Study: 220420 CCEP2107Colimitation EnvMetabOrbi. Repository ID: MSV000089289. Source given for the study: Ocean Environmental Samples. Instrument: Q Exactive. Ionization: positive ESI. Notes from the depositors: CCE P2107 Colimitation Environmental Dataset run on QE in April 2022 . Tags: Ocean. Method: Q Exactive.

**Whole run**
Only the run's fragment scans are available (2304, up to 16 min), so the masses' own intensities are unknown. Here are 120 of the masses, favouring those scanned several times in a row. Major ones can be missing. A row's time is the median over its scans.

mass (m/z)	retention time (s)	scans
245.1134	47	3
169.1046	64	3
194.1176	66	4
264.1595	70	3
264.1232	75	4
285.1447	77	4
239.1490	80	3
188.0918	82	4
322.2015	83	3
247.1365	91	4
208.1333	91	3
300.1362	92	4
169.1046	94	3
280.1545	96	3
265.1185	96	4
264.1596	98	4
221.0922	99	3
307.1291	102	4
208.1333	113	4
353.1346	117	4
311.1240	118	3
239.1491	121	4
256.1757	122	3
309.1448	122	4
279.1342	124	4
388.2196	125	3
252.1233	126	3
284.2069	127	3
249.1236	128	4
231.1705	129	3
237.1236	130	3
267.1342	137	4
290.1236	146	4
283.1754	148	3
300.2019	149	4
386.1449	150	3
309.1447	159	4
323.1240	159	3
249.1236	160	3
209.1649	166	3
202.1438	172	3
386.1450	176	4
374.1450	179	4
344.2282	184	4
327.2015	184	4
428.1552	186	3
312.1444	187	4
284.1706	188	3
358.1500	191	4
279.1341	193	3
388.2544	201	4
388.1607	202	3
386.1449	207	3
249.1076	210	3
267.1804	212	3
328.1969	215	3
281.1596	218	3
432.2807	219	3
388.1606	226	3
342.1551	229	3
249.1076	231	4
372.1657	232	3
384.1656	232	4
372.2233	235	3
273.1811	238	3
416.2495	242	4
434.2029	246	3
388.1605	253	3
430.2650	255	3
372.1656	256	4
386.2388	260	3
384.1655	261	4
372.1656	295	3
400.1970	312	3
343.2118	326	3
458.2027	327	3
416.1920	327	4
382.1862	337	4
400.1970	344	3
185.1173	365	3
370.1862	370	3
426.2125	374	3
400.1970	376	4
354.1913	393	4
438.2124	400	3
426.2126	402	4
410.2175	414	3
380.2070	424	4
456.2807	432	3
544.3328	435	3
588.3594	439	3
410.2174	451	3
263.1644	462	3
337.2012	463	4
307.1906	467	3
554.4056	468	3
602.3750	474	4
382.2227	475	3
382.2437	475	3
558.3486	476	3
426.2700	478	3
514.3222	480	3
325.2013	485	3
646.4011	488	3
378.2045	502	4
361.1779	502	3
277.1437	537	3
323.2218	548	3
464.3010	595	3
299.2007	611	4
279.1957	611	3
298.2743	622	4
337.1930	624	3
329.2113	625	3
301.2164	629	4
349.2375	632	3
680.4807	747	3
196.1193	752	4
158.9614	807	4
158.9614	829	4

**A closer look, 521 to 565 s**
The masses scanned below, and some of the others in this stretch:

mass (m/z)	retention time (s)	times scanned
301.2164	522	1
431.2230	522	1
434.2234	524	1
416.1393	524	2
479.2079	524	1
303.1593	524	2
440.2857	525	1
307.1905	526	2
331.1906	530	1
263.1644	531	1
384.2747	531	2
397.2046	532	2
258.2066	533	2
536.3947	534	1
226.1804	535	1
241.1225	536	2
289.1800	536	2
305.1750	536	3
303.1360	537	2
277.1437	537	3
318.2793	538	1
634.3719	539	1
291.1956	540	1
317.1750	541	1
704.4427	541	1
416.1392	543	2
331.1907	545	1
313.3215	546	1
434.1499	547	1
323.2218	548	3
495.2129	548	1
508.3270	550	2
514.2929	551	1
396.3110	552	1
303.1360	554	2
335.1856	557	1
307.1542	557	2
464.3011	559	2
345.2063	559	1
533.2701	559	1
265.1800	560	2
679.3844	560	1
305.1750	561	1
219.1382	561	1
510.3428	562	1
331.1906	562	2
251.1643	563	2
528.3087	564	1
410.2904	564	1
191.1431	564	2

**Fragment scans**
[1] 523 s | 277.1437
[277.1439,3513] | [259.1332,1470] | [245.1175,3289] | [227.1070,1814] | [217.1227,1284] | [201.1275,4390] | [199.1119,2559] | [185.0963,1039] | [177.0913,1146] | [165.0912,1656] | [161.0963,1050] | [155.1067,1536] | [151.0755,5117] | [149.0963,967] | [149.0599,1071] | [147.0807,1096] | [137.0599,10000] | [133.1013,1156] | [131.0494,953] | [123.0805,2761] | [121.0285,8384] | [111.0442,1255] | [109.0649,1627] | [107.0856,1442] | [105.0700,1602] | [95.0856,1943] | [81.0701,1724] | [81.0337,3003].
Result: Ion formula C16H21O4+; adduct and structure open.
Peak formulas, by exact mass:
- 277.1439 = precursor
- 259.1332 = C16H19O3+ (loss of H2O)
- 245.1175 = C15H17O3+ (loss of CH4O)
- 227.1070 = C15H15O2+
- 217.1227 = C14H17O2+ (loss of C2H4O2)
- 201.1275 = C14H17O+ (loss of C2H4O3)
- 199.1119 = C14H15O+ (loss of C2H6O3)
- 185.0963 = C13H13O+ (loss of C3H8O3)
- 177.0913 = C11H13O2+
- 165.0912 = C10H13O2+
- 161.0963 = C11H13O+
- 155.1067 = C9H15O2+
- 151.0755 = C9H11O2+
- 149.0963 = C10H13O+
- 149.0599 = C9H9O2+
- 147.0807 = C10H11O+
- 137.0599 = C8H9O2+
- 133.1013 = C10H13+
- 131.0494 = C9H7O+
- 123.0805 = C8H11O+
- 121.0285 = C7H5O2+
- 111.0442 = C6H7O2+
- 109.0649 = C7H9O+
- 107.0856 = C8H11+
- 105.0700 = C8H9+
- 95.0856 = C7H11+
- 81.0701 = C6H9+
- 81.0337 = C5H5O+

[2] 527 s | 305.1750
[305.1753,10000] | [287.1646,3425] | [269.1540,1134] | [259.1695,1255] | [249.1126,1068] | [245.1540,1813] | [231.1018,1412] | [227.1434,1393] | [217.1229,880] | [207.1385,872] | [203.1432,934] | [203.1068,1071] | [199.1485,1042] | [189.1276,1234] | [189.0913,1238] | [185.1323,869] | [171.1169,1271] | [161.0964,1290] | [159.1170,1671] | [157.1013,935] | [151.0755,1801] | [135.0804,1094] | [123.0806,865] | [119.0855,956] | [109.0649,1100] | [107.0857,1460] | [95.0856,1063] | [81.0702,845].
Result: Ion formula C18H25O4+; adduct and structure open.
Peak formulas, by exact mass:
- 305.1753 = precursor
- 287.1646 = C18H23O3+ (loss of H2O)
- 269.1540 = C18H21O2+ (loss of 2 H2O)
- 259.1695 = C17H23O2+ (loss of CH2O2)
- 249.1126 = C14H17O4+ (loss of C4H8)
- 245.1540 = C16H21O2+ (loss of C2H4O2)
- 231.1018 = C14H15O3+ (loss of C4H10O)
- 227.1434 = C16H19O+ (loss of C2H6O3)
- 217.1229 = C14H17O2+ (loss of C4H8O2)
- 207.1385 = C13H19O2+ (loss of C5H6O2)
- 203.1432 = C14H19O+
- 203.1068 = C13H15O2+
- 199.1485 = C15H19+
- 189.1276 = C13H17O+
- 189.0913 = C12H13O2+
- 185.1323 = C14H17+
- 171.1169 = C13H15+
- 161.0964 = C11H13O+
- 159.1170 = C12H15+
- 157.1013 = C12H13+
- 151.0755 = C9H11O2+
- 135.0804 = C9H11O+
- 123.0806 = C8H11O+
- 119.0855 = C9H11+
- 109.0649 = C7H9O+
- 107.0857 = C8H11+
- 95.0856 = C7H11+
- 81.0702 = C6H9+

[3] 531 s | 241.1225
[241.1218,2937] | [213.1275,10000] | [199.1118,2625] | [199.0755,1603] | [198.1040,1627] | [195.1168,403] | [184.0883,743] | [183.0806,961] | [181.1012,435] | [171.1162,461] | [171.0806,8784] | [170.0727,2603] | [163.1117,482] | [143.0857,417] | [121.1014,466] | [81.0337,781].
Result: Ion formula C16H17O2+; adduct and structure open.
Peak formulas, by exact mass:
- 241.1218 = precursor
- 213.1275 = C15H17O+ (loss of CO)
- 199.1118 = C14H15O+ (loss of C2H2O)
- 199.0755 = C13H11O2+ (loss of C3H6)
- 198.1040 = C14H14O+•
- 195.1168 = C15H15+ (loss of CH2O2)
- 183.0806 = C13H11O+ (loss of C3H6O)
- 181.1012 = C14H13+ (loss of C2H4O2)
- 171.1162 = C13H15+ (loss of C3H2O2)
- 171.0806 = C12H11O+ (loss of C4H6O)
- 170.0727 = C12H10O+•
- 143.0857 = C11H11+ (loss of C5H6O2)
- 121.1014 = C9H13+
- 81.0337 = C5H5O+

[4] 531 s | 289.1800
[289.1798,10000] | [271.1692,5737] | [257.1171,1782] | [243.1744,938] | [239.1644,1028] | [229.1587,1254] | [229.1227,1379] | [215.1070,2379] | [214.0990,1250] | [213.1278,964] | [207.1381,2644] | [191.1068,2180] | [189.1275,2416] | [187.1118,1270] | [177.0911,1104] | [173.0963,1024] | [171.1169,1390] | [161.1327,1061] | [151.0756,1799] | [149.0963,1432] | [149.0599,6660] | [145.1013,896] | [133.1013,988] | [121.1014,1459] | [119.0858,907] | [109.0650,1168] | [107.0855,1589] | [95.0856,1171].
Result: Ion formula C18H25O3+; adduct and structure open.
Peak formulas, by exact mass:
- 289.1798 = precursor
- 271.1692 = C18H23O2+ (loss of H2O)
- 243.1744 = C17H23O+ (loss of CH2O2)
- 239.1644 = C14H23O3+ (loss of C4H2)
- 229.1587 = C16H21O+ (loss of C2H4O2)
- 229.1227 = C15H17O2+ (loss of C3H8O)
- 215.1070 = C14H15O2+ (loss of C4H10O)
- 214.0990 = C14H14O2+•
- 213.1278 = C15H17O+ (loss of C3H8O2)
- 207.1381 = C13H19O2+ (loss of C5H6O)
- 191.1068 = C12H15O2+ (loss of C6H10O)
- 189.1275 = C13H17O+
- 187.1118 = C13H15O+
- 177.0911 = C11H13O2+
- 173.0963 = C12H13O+
- 171.1169 = C13H15+
- 161.1327 = C12H17+
- 151.0756 = C9H11O2+
- 149.0963 = C10H13O+
- 149.0599 = C9H9O2+
- 145.1013 = C11H13+
- 133.1013 = C10H13+
- 121.1014 = C9H13+
- 119.0858 = C9H11+
- 109.0650 = C7H9O+
- 107.0855 = C8H11+
- 95.0856 = C7H11+

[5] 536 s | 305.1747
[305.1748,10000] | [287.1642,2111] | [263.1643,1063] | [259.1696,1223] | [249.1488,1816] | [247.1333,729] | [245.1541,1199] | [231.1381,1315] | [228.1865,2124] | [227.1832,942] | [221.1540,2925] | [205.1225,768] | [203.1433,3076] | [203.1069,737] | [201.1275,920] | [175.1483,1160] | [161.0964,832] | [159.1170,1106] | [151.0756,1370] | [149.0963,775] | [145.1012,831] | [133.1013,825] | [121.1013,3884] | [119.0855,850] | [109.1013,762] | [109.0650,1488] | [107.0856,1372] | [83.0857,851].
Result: Ion formula C18H25O4+; adduct and structure open.
Peak formulas, by exact mass:
- 305.1748 = precursor
- 287.1642 = C18H23O3+ (loss of H2O)
- 263.1643 = C16H23O3+ (loss of C2H2O)
- 259.1696 = C17H23O2+ (loss of CH2O2)
- 249.1488 = C15H21O3+ (loss of C3H4O)
- 247.1333 = C15H19O3+ (loss of C3H6O)
- 245.1541 = C16H21O2+ (loss of C2H4O2)
- 231.1381 = C15H19O2+ (loss of C3H6O2)
- 221.1540 = C14H21O2+ (loss of C4H4O2)
- 205.1225 = C13H17O2+
- 203.1433 = C14H19O+
- 203.1069 = C13H15O2+
- 201.1275 = C14H17O+
- 175.1483 = C13H19+
- 161.0964 = C11H13O+
- 159.1170 = C12H15+
- 151.0756 = C9H11O2+
- 149.0963 = C10H13O+
- 145.1012 = C11H13+
- 133.1013 = C10H13+
- 121.1013 = C9H13+
- 119.0855 = C9H11+
- 109.1013 = C8H13+
- 109.0650 = C7H9O+
- 107.0856 = C8H11+
- 83.0857 = C6H11+

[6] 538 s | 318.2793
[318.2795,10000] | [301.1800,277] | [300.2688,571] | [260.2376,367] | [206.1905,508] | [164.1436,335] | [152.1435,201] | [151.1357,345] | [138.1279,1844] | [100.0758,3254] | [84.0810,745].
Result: Ion formula C21H36NO+; adduct and structure open.
Peak formulas, by exact mass:
- 318.2795 = precursor
- 300.2688 = C21H34N+ (loss of H2O)
- 260.2376 = C18H30N+ (loss of C3H6O)
- 206.1905 = C14H24N+
- 164.1436 = C11H18N+
- 152.1435 = C10H18N+
- 138.1279 = C9H16N+
- 100.0758 = C5H10NO+
- 84.0810 = C5H10N+

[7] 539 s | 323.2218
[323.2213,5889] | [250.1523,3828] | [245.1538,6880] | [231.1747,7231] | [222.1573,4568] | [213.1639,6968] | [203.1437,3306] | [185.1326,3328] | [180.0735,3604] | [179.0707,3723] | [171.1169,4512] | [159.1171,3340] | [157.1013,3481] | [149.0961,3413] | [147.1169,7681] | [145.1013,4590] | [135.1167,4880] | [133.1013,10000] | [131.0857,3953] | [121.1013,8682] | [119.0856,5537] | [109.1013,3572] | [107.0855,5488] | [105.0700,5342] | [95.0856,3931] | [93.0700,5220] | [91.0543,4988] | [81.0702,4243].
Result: Ion formula C19H31O4+; adduct and structure open.
Peak formulas, by exact mass:
- 323.2213 = precursor
- 245.1538 = C16H21O2+
- 231.1747 = C16H23O+ (loss of C3H8O3)
- 213.1639 = C16H21+
- 203.1437 = C14H19O+
- 179.0707 = C10H11O3+
- 171.1169 = C13H15+
- 159.1171 = C12H15+
- 157.1013 = C12H13+
- 149.0961 = C10H13O+
- 147.1169 = C11H15+
- 145.1013 = C11H13+
- 135.1167 = C10H15+
- 133.1013 = C10H13+
- 131.0857 = C10H11+
- 121.1013 = C9H13+
- 119.0856 = C9H11+
- 109.1013 = C8H13+
- 107.0855 = C8H11+
- 105.0700 = C8H9+
- 95.0856 = C7H11+
- 93.0700 = C7H9+
- 91.0543 = C7H7+
- 81.0702 = C6H9+

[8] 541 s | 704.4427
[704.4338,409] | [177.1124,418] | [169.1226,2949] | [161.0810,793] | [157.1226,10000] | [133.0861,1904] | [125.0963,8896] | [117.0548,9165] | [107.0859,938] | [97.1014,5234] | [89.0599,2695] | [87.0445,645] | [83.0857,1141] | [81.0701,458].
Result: C32H66NO15+; most likely C32H62O15 as [M+NH4]+. No structure assigned.
Peak formulas, by exact mass:
- 177.1124 = C8H17O4+
- 169.1226 = C10H17O2+
- 161.0810 = C7H13O4+
- 157.1226 = C9H17O2+
- 133.0861 = C6H13O3+
- 125.0963 = C8H13O+
- 117.0548 = C5H9O3+
- 107.0859 = C8H11+
- 97.1014 = C7H13+
- 89.0599 = C4H9O2+
- 87.0445 = C4H7O2+
- 83.0857 = C6H11+
- 81.0701 = C6H9+

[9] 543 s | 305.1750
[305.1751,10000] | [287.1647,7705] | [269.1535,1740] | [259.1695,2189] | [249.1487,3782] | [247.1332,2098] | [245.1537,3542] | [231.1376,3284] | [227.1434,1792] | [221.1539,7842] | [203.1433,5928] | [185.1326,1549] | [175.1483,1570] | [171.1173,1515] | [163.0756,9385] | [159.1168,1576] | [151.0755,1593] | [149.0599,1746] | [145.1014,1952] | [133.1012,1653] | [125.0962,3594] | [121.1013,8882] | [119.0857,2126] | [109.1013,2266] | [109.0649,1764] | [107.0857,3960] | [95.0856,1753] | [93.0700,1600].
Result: Ion formula C18H25O4+; adduct and structure open.
Peak formulas, by exact mass:
- 305.1751 = precursor
- 287.1647 = C18H23O3+ (loss of H2O)
- 269.1535 = C18H21O2+ (loss of 2 H2O)
- 259.1695 = C17H23O2+ (loss of CH2O2)
- 249.1487 = C15H21O3+ (loss of C3H4O)
- 247.1332 = C15H19O3+ (loss of C3H6O)
- 245.1537 = C16H21O2+ (loss of C2H4O2)
- 231.1376 = C15H19O2+ (loss of C3H6O2)
- 227.1434 = C16H19O+ (loss of C2H6O3)
- 221.1539 = C14H21O2+ (loss of C4H4O2)
- 203.1433 = C14H19O+
- 185.1326 = C14H17+
- 175.1483 = C13H19+
- 171.1173 = C13H15+
- 163.0756 = C10H11O2+
- 159.1168 = C12H15+
- 151.0755 = C9H11O2+
- 149.0599 = C9H9O2+
- 145.1014 = C11H13+
- 133.1012 = C10H13+
- 125.0962 = C8H13O+
- 121.1013 = C9H13+
- 119.0857 = C9H11+
- 109.1013 = C8H13+
- 109.0649 = C7H9O+
- 107.0857 = C8H11+
- 95.0856 = C7H11+
- 93.0700 = C7H9+

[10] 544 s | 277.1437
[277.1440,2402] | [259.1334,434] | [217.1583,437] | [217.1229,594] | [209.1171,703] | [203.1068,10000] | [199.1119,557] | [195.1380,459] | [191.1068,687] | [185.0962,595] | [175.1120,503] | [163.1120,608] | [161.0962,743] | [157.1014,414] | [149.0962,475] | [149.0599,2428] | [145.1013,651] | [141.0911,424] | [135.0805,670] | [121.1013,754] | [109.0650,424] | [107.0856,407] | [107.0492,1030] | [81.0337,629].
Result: Ion formula C16H21O4+; adduct and structure open.
Peak formulas, by exact mass:
- 277.1440 = precursor
- 259.1334 = C16H19O3+ (loss of H2O)
- 217.1229 = C14H17O2+ (loss of C2H4O2)
- 209.1171 = C12H17O3+ (loss of C4H4O)
- 203.1068 = C13H15O2+ (loss of C3H6O2)
- 199.1119 = C14H15O+ (loss of C2H6O3)
- 195.1380 = C12H19O2+ (loss of C4H2O2)
- 191.1068 = C12H15O2+ (loss of C4H6O2)
- 185.0962 = C13H13O+ (loss of C3H8O3)
- 175.1120 = C12H15O+
- 163.1120 = C11H15O+
- 161.0962 = C11H13O+
- 157.1014 = C12H13+
- 149.0962 = C10H13O+
- 149.0599 = C9H9O2+
- 145.1013 = C11H13+
- 141.0911 = C8H13O2+
- 135.0805 = C9H11O+
- 121.1013 = C9H13+
- 109.0650 = C7H9O+
- 107.0856 = C8H11+
- 107.0492 = C7H7O+
- 81.0337 = C5H5O+

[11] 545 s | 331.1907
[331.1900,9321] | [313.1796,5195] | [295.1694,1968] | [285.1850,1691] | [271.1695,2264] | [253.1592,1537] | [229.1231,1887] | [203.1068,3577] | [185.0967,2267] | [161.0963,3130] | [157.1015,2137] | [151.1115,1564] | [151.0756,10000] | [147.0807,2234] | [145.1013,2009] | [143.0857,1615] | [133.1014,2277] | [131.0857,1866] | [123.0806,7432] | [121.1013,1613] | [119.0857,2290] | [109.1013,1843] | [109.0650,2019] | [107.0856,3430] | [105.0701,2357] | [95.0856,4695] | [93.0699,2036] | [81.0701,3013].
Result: Ion formula C20H27O4+; adduct and structure open.
Peak formulas, by exact mass:
- 331.1900 = precursor
- 313.1796 = C20H25O3+ (loss of H2O)
- 295.1694 = C20H23O2+ (loss of 2 H2O)
- 285.1850 = C19H25O2+ (loss of CH2O2)
- 271.1695 = C18H23O2+ (loss of C2H4O2)
- 253.1592 = C18H21O+ (loss of C2H6O3)
- 229.1231 = C15H17O2+
- 203.1068 = C13H15O2+
- 185.0967 = C13H13O+
- 161.0963 = C11H13O+
- 157.1015 = C12H13+
- 151.1115 = C10H15O+
- 151.0756 = C9H11O2+
- 147.0807 = C10H11O+
- 145.1013 = C11H13+
- 143.0857 = C11H11+
- 133.1014 = C10H13+
- 131.0857 = C10H11+
- 123.0806 = C8H11O+
- 121.1013 = C9H13+
- 119.0857 = C9H11+
- 109.1013 = C8H13+
- 109.0650 = C7H9O+
- 107.0856 = C8H11+
- 105.0701 = C8H9+
- 95.0856 = C7H11+
- 93.0699 = C7H9+
- 81.0701 = C6H9+

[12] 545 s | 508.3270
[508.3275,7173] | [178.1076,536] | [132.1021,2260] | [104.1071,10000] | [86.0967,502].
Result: Ion formula C28H46NO7+; adduct and structure open.
Peak formulas, by exact mass:
- 508.3275 = precursor
- 178.1076 = C7H16NO4+
- 132.1021 = C6H14NO2+
- 104.1071 = C5H14NO+
- 86.0967 = C5H12N+

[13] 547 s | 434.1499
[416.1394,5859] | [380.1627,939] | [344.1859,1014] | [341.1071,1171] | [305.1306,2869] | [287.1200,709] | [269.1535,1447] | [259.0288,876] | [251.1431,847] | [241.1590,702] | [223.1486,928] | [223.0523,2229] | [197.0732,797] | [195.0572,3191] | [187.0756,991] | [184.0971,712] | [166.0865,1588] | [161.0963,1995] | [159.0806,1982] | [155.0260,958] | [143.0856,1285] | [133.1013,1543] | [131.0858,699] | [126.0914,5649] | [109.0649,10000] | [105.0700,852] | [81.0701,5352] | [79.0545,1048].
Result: C20H30Cl2NO5+; most likely C20H29Cl2NO5 as [M+H]+. No structure assigned.
Peak formulas, by exact mass:
- 416.1394 = C20H28Cl2NO4+ (loss of H2O)
- 380.1627 = C20H27ClNO4+
- 341.1071 = C18H23Cl2O2+ (loss of C2H7NO3)
- 305.1306 = C18H22ClO2+
- 287.1200 = C18H20ClO+
- 269.1535 = C18H21O2+
- 259.0288 = C12H13Cl2O2+
- 251.1431 = C18H19O+
- 241.1590 = C17H21O+
- 223.1486 = C17H19+
- 223.0523 = C12H12ClO2+
- 197.0732 = C11H14ClO+
- 195.0572 = C11H12ClO+
- 187.0756 = C12H11O2+
- 184.0971 = C9H14NO3+
- 166.0865 = C9H12NO2+
- 161.0963 = C11H13O+
- 159.0806 = C11H11O+
- 155.0260 = C8H8ClO+
- 143.0856 = C11H11+
- 133.1013 = C10H13+
- 131.0858 = C10H11+
- 126.0914 = C7H12NO+
- 109.0649 = C7H9O+
- 105.0700 = C8H9+
- 81.0701 = C6H9+
- 79.0545 = C6H7+

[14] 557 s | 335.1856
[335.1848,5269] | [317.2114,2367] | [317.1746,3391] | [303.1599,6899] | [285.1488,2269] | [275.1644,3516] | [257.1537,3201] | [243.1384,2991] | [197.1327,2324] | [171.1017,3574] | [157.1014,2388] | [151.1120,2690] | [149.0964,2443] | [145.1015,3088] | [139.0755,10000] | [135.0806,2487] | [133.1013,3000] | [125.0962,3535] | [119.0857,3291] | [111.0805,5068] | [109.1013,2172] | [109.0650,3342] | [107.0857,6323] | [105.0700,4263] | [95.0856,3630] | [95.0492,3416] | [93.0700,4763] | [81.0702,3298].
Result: Ion formula C19H27O5+; adduct and structure open.
Peak formulas, by exact mass:
- 335.1848 = precursor
- 317.1746 = C19H25O4+ (loss of H2O)
- 303.1599 = C18H23O4+ (loss of CH4O)
- 285.1488 = C18H21O3+
- 275.1644 = C17H23O3+ (loss of C2H4O2)
- 257.1537 = C17H21O2+ (loss of C2H6O3)
- 243.1384 = C16H19O2+ (loss of C3H8O3)
- 197.1327 = C15H17+
- 171.1017 = C9H15O3+
- 157.1014 = C12H13+
- 151.1120 = C10H15O+
- 149.0964 = C10H13O+
- 145.1015 = C11H13+
- 139.0755 = C8H11O2+
- 135.0806 = C9H11O+
- 133.1013 = C10H13+
- 125.0962 = C8H13O+
- 119.0857 = C9H11+
- 111.0805 = C7H11O+
- 109.1013 = C8H13+
- 109.0650 = C7H9O+
- 107.0857 = C8H11+
- 105.0700 = C8H9+
- 95.0856 = C7H11+
- 95.0492 = C6H7O+
- 93.0700 = C7H9+
- 81.0702 = C6H9+

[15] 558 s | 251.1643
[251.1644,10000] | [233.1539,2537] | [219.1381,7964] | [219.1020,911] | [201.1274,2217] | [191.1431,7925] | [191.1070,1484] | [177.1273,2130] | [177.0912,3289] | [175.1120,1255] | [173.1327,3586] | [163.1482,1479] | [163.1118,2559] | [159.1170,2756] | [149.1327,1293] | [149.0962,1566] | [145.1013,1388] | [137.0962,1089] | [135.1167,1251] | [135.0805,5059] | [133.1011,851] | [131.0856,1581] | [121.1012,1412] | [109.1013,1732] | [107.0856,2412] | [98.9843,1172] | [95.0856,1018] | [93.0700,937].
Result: C15H23O3+; most likely C15H22O3 as [M+H]+. No structure assigned.
Peak formulas, by exact mass:
- 251.1644 = precursor
- 233.1539 = C15H21O2+ (loss of H2O)
- 219.1381 = C14H19O2+ (loss of CH4O)
- 201.1274 = C14H17O+
- 191.1431 = C13H19O+ (loss of C2H4O2)
- 191.1070 = C12H15O2+ (loss of C3H8O)
- 177.1273 = C12H17O+ (loss of C3H6O2)
- 177.0912 = C11H13O2+ (loss of C4H10O)
- 175.1120 = C12H15O+ (loss of C3H8O2)
- 173.1327 = C13H17+ (loss of C2H6O3)
- 163.1482 = C12H19+ (loss of C3H4O3)
- 163.1118 = C11H15O+ (loss of C4H8O2)
- 159.1170 = C12H15+ (loss of C3H8O3)
- 149.1327 = C11H17+
- 149.0962 = C10H13O+
- 145.1013 = C11H13+
- 137.0962 = C9H13O+
- 135.1167 = C10H15+
- 135.0805 = C9H11O+
- 133.1011 = C10H13+
- 131.0856 = C10H11+
- 121.1012 = C9H13+
- 109.1013 = C8H13+
- 107.0856 = C8H11+
- 95.0856 = C7H11+
- 93.0700 = C7H9+

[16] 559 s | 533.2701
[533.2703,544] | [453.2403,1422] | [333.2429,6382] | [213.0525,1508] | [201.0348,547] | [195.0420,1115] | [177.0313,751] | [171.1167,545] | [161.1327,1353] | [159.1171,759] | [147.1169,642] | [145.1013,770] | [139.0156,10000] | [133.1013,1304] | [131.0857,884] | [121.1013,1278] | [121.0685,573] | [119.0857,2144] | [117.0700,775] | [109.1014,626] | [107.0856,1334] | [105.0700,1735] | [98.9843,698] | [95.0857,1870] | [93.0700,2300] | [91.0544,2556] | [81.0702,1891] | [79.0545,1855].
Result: Low-mass fragments fit 171.1167 C13H15+, 161.1327 C12H17+, 159.1171 C12H15+, 147.1169 C11H15+, 145.1013 C11H13+, 133.1013 C10H13+, 131.0857 C10H11+, 121.1013 C9H13+, 119.0857 C9H11+, 117.0700 C9H9+, 109.1014 C8H13+, 107.0856 C8H11+, 105.0700 C8H9+, 95.0857 C7H11+, 93.0700 C7H9+, 91.0544 C7H7+, 81.0702 C6H9+, 79.0545 C6H7+. Possible markers: 91.0544 (benzyl or tropylium). Candidate ion formulas, none certain: C26H46O7PS+ 0.10. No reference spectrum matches.

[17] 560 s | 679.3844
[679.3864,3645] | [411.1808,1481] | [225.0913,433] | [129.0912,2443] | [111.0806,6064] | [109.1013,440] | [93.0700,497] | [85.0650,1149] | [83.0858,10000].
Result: Best ion formula, uncertain: C40H55O9+.
Peak formulas, by exact mass:
- 679.3864 = precursor
- 411.1808 = C24H27O6+
- 225.0913 = C15H13O2+
- 129.0912 = C7H13O2+
- 111.0806 = C7H11O+
- 109.1013 = C8H13+
- 93.0700 = C7H9+
- 85.0650 = C5H9O+
- 83.0858 = C6H11+

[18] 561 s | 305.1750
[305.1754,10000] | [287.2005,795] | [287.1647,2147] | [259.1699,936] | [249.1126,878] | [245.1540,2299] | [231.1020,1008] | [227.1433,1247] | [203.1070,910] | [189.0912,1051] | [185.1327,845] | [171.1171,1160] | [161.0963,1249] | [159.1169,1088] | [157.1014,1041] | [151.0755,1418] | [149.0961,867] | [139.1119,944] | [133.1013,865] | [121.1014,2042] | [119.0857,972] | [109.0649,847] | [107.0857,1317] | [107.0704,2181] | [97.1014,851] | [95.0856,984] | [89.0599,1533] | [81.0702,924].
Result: Ion formula C18H25O4+; adduct and structure open.
Peak formulas, by exact mass:
- 305.1754 = precursor
- 287.1647 = C18H23O3+ (loss of H2O)
- 259.1699 = C17H23O2+ (loss of CH2O2)
- 249.1126 = C14H17O4+ (loss of C4H8)
- 245.1540 = C16H21O2+ (loss of C2H4O2)
- 231.1020 = C14H15O3+ (loss of C4H10O)
- 227.1433 = C16H19O+ (loss of C2H6O3)
- 203.1070 = C13H15O2+
- 189.0912 = C12H13O2+
- 185.1327 = C14H17+
- 171.1171 = C13H15+
- 161.0963 = C11H13O+
- 159.1169 = C12H15+
- 157.1014 = C12H13+
- 151.0755 = C9H11O2+
- 149.0961 = C10H13O+
- 139.1119 = C9H15O+
- 133.1013 = C10H13+
- 121.1014 = C9H13+
- 119.0857 = C9H11+
- 109.0649 = C7H9O+
- 107.0857 = C8H11+
- 107.0704 = C4H11O3+
- 97.1014 = C7H13+
- 95.0856 = C7H11+
- 81.0702 = C6H9+

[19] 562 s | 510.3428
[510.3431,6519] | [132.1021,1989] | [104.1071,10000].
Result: Ion formula C28H48NO7+; adduct and structure open. Class: Fatty Acyls.
Peak formulas, by exact mass:
- 510.3431 = precursor
- 132.1021 = C6H14NO2+
- 104.1071 = C5H14NO+

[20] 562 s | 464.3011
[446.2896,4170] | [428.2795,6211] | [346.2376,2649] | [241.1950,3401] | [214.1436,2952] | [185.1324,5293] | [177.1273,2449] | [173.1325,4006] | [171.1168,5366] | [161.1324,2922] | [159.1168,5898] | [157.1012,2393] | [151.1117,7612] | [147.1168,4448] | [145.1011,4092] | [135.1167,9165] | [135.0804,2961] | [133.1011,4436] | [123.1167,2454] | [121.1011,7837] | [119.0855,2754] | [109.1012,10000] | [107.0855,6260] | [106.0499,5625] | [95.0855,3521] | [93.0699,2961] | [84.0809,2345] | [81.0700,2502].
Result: Ion formula C26H42NO6+; adduct and structure open.
Peak formulas, by exact mass:
- 446.2896 = C26H40NO5+ (loss of H2O)
- 428.2795 = C26H38NO4+ (loss of 2 H2O)
- 346.2376 = C21H32NO3+
- 241.1950 = C18H25+
- 214.1436 = C11H20NO3+
- 185.1324 = C14H17+
- 177.1273 = C12H17O+
- 173.1325 = C13H17+
- 171.1168 = C13H15+
- 161.1324 = C12H17+
- 159.1168 = C12H15+
- 157.1012 = C12H13+
- 151.1117 = C10H15O+
- 147.1168 = C11H15+
- 145.1011 = C11H13+
- 135.1167 = C10H15+
- 135.0804 = C9H11O+
- 133.1011 = C10H13+
- 123.1167 = C9H15+
- 121.1011 = C9H13+
- 119.0855 = C9H11+
- 109.1012 = C8H13+
- 107.0855 = C8H11+
- 106.0499 = C3H8NO3+
- 95.0855 = C7H11+
- 93.0699 = C7H9+
- 84.0809 = C5H10N+
- 81.0700 = C6H9+

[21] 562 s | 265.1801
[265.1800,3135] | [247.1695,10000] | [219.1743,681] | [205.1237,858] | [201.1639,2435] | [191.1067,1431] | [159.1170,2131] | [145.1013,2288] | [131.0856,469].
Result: Ion formula C16H25O3+; adduct and structure open.
Peak formulas, by exact mass:
- 265.1800 = precursor
- 247.1695 = C16H23O2+ (loss of H2O)
- 219.1743 = C15H23O+ (loss of CH2O2)
- 201.1639 = C15H21+ (loss of CH2O2 + H2O)
- 191.1067 = C12H15O2+ (loss of C4H10O)
- 159.1170 = C12H15+
- 145.1013 = C11H13+
- 131.0856 = C10H11+

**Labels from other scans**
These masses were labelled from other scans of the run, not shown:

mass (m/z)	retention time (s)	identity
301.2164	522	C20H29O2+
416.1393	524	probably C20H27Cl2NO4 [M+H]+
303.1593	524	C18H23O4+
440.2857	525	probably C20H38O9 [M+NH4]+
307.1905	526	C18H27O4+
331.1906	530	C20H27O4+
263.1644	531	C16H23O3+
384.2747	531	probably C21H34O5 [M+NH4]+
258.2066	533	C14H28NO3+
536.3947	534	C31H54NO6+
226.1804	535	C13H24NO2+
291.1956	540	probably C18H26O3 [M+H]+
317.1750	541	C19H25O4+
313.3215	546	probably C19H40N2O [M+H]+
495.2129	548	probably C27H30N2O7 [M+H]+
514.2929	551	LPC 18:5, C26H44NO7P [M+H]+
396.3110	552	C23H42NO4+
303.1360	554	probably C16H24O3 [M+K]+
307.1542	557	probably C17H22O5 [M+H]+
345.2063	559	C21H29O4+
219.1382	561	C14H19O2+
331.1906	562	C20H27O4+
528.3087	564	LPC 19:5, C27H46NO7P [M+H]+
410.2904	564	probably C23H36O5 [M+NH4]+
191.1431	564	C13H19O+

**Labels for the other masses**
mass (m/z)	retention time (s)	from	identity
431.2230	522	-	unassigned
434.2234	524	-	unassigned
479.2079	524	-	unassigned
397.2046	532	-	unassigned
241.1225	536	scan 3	C16H17O2+
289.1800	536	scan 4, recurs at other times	C18H25O3+ (perhaps background, or a peak's tail)
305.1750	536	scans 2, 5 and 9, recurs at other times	C18H25O4+ (perhaps background, or a peak's tail)
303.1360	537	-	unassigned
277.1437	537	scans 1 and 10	C16H21O4+
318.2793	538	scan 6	C21H36NO+
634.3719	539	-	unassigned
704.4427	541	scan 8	probably C32H62O15 [M+NH4]+
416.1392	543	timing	probably [M+H-H2O]+ of the molecule that gives 434.1499 (C20H29Cl2NO5)
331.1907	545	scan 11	C20H27O4+
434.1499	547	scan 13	probably C20H29Cl2NO5 [M+H]+
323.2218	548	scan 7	C19H31O4+
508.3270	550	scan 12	C28H46NO7+
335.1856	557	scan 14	C19H27O5+
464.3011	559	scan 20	C26H42NO6+
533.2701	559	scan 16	unassigned
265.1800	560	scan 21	C16H25O3+
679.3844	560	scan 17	tentatively C40H55O9+
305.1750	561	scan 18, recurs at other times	C18H25O4+ (perhaps background, or a peak's tail)
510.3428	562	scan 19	C28H48NO7+
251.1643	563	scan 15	probably C15H22O3 [M+H]+

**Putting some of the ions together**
- At 547 s, 2 masses probably come from one molecule, C20H29Cl2NO5: 434.1499 [M+H]+ and 416.1392 [M+H-H2O]+.